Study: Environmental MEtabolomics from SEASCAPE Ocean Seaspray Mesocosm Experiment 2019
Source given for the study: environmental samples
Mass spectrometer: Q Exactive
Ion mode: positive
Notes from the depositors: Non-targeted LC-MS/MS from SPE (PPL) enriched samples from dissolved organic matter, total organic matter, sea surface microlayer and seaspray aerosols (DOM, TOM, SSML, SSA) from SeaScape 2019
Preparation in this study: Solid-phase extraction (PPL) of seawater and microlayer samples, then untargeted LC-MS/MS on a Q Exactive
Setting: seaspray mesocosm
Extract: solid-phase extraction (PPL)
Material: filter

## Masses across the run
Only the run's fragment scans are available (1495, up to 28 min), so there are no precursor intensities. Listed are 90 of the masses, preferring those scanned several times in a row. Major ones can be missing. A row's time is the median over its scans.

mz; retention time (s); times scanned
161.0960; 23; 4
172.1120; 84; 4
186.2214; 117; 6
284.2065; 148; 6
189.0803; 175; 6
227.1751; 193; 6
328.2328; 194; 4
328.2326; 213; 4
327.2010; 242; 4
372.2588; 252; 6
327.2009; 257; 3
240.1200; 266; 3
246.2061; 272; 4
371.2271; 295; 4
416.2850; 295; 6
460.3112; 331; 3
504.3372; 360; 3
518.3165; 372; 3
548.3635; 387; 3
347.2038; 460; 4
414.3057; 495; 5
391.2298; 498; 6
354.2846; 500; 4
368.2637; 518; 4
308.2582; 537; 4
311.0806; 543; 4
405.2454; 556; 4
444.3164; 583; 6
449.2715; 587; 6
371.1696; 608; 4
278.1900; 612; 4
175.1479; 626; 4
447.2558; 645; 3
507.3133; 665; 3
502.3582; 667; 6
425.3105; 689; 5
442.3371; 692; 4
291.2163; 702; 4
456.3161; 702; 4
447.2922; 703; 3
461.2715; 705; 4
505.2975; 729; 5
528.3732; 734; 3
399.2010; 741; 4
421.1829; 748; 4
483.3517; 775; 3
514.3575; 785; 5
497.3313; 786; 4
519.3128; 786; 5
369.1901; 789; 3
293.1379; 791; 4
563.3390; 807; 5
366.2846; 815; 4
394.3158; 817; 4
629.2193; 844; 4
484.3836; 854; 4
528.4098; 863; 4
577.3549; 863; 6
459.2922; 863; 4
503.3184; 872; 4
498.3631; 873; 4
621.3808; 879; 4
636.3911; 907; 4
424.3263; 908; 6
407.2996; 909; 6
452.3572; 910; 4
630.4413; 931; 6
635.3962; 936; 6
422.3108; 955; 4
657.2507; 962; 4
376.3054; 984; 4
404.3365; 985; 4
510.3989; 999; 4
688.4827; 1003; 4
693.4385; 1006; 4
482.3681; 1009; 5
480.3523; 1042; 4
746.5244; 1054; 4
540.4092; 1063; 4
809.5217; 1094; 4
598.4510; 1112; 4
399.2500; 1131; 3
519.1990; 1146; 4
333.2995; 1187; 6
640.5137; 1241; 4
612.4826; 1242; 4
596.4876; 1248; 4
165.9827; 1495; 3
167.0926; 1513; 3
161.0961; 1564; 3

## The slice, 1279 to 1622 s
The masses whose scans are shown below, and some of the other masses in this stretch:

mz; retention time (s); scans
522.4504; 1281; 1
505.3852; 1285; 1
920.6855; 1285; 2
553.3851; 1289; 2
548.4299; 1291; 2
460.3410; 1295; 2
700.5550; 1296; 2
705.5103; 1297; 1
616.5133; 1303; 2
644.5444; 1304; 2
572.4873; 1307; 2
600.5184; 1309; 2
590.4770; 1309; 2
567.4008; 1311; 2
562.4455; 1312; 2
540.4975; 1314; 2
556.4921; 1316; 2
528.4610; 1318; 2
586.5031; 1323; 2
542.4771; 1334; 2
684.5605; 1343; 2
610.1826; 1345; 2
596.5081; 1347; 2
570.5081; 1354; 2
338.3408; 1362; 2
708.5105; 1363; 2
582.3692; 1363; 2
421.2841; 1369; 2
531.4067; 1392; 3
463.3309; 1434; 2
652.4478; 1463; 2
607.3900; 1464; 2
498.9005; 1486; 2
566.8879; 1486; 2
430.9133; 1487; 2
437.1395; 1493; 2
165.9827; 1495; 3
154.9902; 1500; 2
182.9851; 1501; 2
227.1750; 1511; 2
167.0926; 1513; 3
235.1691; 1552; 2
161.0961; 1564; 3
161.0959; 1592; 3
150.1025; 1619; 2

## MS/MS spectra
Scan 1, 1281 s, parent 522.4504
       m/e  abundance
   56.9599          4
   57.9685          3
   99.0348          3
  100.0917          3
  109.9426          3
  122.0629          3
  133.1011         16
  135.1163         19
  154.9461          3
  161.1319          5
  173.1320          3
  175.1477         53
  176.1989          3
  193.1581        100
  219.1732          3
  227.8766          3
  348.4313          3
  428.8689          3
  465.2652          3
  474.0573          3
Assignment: Likely formula C32H56O4 ([M+NH4]+, ion C32H60NO4+).
Fragment ions:
- 133.1011 C10H13+
- 135.1163 C10H15+
- 161.1319 C12H17+
- 175.1477 C13H19+
- 193.1581 C13H21O+

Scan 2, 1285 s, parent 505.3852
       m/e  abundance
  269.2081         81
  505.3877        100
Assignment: Best ion formula, uncertain: C29H54NaO5+.
Fragment ions:
- 269.2081 C14H30NaO3+
- 505.3877 C29H54NaO5+ precursor

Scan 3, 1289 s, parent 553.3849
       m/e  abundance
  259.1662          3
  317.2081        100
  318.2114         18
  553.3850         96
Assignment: The ion is C33H54NaO5+. Another ion of the same compound would help confirm this.
Fragment ions:
- 317.2081 C18H30NaO3+
- 553.3850 C33H54NaO5+ precursor

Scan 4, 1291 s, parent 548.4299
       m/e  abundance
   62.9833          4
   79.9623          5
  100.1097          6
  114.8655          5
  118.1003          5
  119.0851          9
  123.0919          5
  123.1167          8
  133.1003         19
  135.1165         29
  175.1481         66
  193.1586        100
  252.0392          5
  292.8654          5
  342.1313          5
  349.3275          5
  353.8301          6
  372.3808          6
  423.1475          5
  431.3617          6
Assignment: The ion is C33H58NO5+.
Fragment ions:
- 119.0851 C9H11+
- 123.1167 C9H15+
- 133.1003 C10H13+
- 135.1165 C10H15+
- 175.1481 C13H19+
- 193.1586 C13H21O+

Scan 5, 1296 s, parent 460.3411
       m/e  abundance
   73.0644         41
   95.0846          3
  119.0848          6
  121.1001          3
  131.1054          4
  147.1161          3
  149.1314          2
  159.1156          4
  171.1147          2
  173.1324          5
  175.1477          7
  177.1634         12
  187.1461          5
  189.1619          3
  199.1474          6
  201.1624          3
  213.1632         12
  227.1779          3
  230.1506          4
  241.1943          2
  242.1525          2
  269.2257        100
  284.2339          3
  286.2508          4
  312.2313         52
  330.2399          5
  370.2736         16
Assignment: The ion is C28H46NO4+. Class: Prenol lipids.
Fragment ions:
- 73.0644 C4H9O+
- 119.0848 C9H11+
- 173.1324 C13H17+
- 175.1477 C13H19+
- 177.1634 C13H21+
- 199.1474 C15H19+
- 213.1632 C16H21+
- 269.2257 C20H29+
- 312.2313 C21H30NO+
- 370.2736 C24H36NO2+ (loss of C4H10O2)

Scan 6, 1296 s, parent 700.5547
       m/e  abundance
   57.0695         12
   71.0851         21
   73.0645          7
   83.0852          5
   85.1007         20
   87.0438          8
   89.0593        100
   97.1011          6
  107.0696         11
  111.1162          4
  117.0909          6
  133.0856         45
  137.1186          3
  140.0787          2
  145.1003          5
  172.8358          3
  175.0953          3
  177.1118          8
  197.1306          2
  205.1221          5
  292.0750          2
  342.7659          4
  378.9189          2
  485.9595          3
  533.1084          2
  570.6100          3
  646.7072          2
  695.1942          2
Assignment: Likely formula C36H74O11 ([M+NH4]+, ion C36H78NO11+). Class: Organooxygen compounds.
Fragment ions:
- 57.0695 C4H9+
- 71.0851 C5H11+
- 73.0645 C4H9O+
- 83.0852 C6H11+
- 85.1007 C6H13+
- 87.0438 C4H7O2+
- 89.0593 C4H9O2+
- 97.1011 C7H13+
- 107.0696 C4H11O3+
- 111.1162 C8H15+
- 117.0909 C6H13O2+
- 133.0856 C6H13O3+
- 145.1003 C11H13+
- 177.1118 C8H17O4+
- 205.1221 C13H17O2+
Structure candidates for C36H74O11 [M+NH4]+, most likely first:
- CCCCCCCCCCCCCCCCOCCOCCOCCOCCOCCOCCOCCOCCOCCOCCO 0.51
- not listed 0.49

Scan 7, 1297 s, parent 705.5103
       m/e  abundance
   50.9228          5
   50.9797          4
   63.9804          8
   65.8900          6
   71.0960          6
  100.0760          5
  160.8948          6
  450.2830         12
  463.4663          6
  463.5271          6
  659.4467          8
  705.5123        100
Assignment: Appears at about the same time as scan 6, and together they fit one molecule, C36H74O11, as [M+NH4]+ there and [M+Na]+ here. So this ion is probably C36H74NaO11+.

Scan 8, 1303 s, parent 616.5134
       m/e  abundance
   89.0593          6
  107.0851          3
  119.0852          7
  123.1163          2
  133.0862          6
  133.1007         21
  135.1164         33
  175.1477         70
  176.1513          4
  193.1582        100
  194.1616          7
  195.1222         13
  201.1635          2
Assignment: The ion is best explained as C35H70NO7+.
Fragment ions:
- 119.0852 C9H11+
- 133.1007 C10H13+
- 135.1164 C10H15+
- 175.1477 C13H19+
- 193.1582 C13H21O+
- 195.1222 C8H19O5+

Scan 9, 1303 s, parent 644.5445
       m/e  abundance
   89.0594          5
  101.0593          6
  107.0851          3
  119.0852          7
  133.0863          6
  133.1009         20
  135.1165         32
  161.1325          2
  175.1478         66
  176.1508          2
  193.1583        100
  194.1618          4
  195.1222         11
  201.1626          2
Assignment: The ion is best explained as C37H74NO7+.
Fragment ions:
- 101.0593 C5H9O2+
- 119.0852 C9H11+
- 133.1009 C10H13+
- 135.1165 C10H15+
- 175.1478 C13H19+
- 193.1583 C13H21O+
- 195.1222 C8H19O5+

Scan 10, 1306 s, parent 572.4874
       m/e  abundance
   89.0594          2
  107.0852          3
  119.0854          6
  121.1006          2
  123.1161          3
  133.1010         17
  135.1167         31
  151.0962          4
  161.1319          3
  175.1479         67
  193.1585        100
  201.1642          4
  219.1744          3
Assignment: Best ion formula, uncertain: C33H66NO6+. Another ion of the same compound would help confirm this.
Fragment ions:
- 119.0854 C9H11+
- 133.1010 C10H13+
- 135.1167 C10H15+
- 151.0962 C6H15O4+
- 175.1479 C13H19+
- 193.1585 C13H21O+

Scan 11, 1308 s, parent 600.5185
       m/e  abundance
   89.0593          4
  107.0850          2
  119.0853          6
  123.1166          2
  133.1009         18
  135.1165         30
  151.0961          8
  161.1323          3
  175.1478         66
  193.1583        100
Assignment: C35H70NO6+ fits the precursor's mass; [M+NH4]+ of C35H66O6. Structure not assigned.
Fragment ions:
- 119.0853 C9H11+
- 133.1009 C10H13+
- 135.1165 C10H15+
- 151.0961 C6H15O4+
- 175.1478 C13H19+
- 193.1583 C13H21O+

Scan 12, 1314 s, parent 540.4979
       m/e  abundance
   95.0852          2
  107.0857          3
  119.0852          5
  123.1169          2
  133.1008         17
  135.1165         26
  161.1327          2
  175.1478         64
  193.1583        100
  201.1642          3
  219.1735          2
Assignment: Best ion formula, uncertain: C33H66NO4+.
Fragment ions:
- 119.0852 C9H11+
- 133.1008 C10H13+
- 135.1165 C10H15+
- 175.1478 C13H19+
- 193.1583 C13H21O+

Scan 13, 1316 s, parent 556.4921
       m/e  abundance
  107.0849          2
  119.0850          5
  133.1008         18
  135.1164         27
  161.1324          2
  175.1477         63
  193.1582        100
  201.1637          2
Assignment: Level 4: C33H62O5 | [M+NH4]+.
Fragment ions:
- 119.0850 C9H11+
- 133.1008 C10H13+
- 135.1164 C10H15+
- 175.1477 C13H19+
- 193.1582 C13H21O+

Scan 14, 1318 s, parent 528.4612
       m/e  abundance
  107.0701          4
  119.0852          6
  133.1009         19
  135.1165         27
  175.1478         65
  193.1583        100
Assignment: Best ion formula, uncertain: C31H62NO5+.
Fragment ions:
- 107.0701 C4H11O3+
- 119.0852 C9H11+
- 133.1009 C10H13+
- 135.1165 C10H15+
- 175.1478 C13H19+
- 193.1583 C13H21O+

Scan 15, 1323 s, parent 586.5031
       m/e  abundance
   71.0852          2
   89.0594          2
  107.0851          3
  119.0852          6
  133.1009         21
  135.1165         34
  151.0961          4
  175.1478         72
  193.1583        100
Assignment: Best ion formula, uncertain: C34H68NO6+.
Fragment ions:
- 119.0852 C9H11+
- 133.1009 C10H13+
- 135.1165 C10H15+
- 151.0961 C6H15O4+
- 175.1478 C13H19+
- 193.1583 C13H21O+

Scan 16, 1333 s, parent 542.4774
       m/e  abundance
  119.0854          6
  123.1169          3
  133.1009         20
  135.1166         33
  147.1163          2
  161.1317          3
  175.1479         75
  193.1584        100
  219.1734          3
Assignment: Best formula C32H60O5 as [M+NH4]+; not identified further.
Fragment ions:
- 119.0854 C9H11+
- 133.1009 C10H13+
- 135.1166 C10H15+
- 175.1479 C13H19+
- 193.1584 C13H21O+

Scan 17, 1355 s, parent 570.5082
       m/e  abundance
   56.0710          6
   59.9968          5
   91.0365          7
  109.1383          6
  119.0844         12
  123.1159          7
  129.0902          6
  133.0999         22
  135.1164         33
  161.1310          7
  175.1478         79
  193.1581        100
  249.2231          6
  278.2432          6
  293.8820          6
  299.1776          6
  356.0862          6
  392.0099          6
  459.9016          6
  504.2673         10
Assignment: Tentative formulas, best first: C34H68NO5+, score 0.74. Top candidate: [M+NH4]+ of C34H64O5. If C34H68NO5+: peaks explained: 193.1581 C13H21O+, 175.1478 C13H19+, 135.1164 C10H15+, 133.0999 C10H13+, 129.0902 C7H13O2+, 123.1159 C9H15+, 119.0844 C9H11+.

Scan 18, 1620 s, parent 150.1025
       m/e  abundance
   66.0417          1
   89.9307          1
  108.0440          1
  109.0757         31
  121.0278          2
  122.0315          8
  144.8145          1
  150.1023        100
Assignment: The ion is C8H12N3+. A better scan would help confirm this.
Fragment ions:
- 109.0757 C6H9N2+ (loss of C2H3N)
- 150.1023 C8H12N3+ precursor

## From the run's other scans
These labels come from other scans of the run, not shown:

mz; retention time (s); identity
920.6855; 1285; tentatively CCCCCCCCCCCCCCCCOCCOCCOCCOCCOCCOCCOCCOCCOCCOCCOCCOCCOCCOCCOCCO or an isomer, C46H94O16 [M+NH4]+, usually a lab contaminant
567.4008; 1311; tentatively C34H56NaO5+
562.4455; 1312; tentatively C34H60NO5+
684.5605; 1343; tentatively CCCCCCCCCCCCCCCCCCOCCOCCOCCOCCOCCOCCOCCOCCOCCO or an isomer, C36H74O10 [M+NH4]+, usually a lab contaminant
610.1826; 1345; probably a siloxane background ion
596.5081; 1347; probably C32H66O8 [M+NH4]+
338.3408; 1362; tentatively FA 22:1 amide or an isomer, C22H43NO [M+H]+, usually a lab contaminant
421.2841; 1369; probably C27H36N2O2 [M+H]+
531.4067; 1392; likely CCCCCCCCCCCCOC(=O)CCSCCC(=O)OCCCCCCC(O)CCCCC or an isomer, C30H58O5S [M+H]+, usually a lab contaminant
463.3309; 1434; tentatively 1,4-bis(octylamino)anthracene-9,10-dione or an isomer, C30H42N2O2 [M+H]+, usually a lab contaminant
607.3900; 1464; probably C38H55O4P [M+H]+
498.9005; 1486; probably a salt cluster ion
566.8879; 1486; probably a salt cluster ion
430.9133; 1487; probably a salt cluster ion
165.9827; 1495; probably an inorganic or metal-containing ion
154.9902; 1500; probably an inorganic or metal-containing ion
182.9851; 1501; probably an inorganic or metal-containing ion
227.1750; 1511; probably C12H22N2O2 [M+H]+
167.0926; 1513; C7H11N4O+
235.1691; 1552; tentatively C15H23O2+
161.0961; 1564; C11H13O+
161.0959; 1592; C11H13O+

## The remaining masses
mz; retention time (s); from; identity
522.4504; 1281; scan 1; probably C32H56O4 [M+NH4]+
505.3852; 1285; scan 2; tentatively C29H54NaO5+
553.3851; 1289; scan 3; probably C33H54NaO5+
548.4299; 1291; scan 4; C33H58NO5+
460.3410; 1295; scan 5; C28H46NO4+
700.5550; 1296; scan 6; probably C36H74O11 [M+NH4]+
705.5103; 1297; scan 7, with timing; probably [M+Na]+ of the molecule that gives 700.5550 (C36H74O11)
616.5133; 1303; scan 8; C35H70NO7+
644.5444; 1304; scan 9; C37H74NO7+
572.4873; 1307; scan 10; tentatively C33H66NO6+
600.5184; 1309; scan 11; probably C35H66O6 [M+NH4]+
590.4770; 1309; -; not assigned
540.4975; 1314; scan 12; tentatively C33H66NO4+
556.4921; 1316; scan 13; probably C33H62O5 [M+NH4]+
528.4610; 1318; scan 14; tentatively C31H62NO5+
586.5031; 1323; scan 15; tentatively C34H68NO6+
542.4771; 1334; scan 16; probably C32H60O5 [M+NH4]+
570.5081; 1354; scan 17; not assigned
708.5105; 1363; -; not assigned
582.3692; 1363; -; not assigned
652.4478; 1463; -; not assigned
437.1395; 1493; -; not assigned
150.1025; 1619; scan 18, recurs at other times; probably C8H12N3+ (perhaps background, or a peak's tail)

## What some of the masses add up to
- At 1296 s, 2 masses probably come from one molecule, C36H74O11: 700.5550 [M+NH4]+ and 705.5103 [M+Na]+.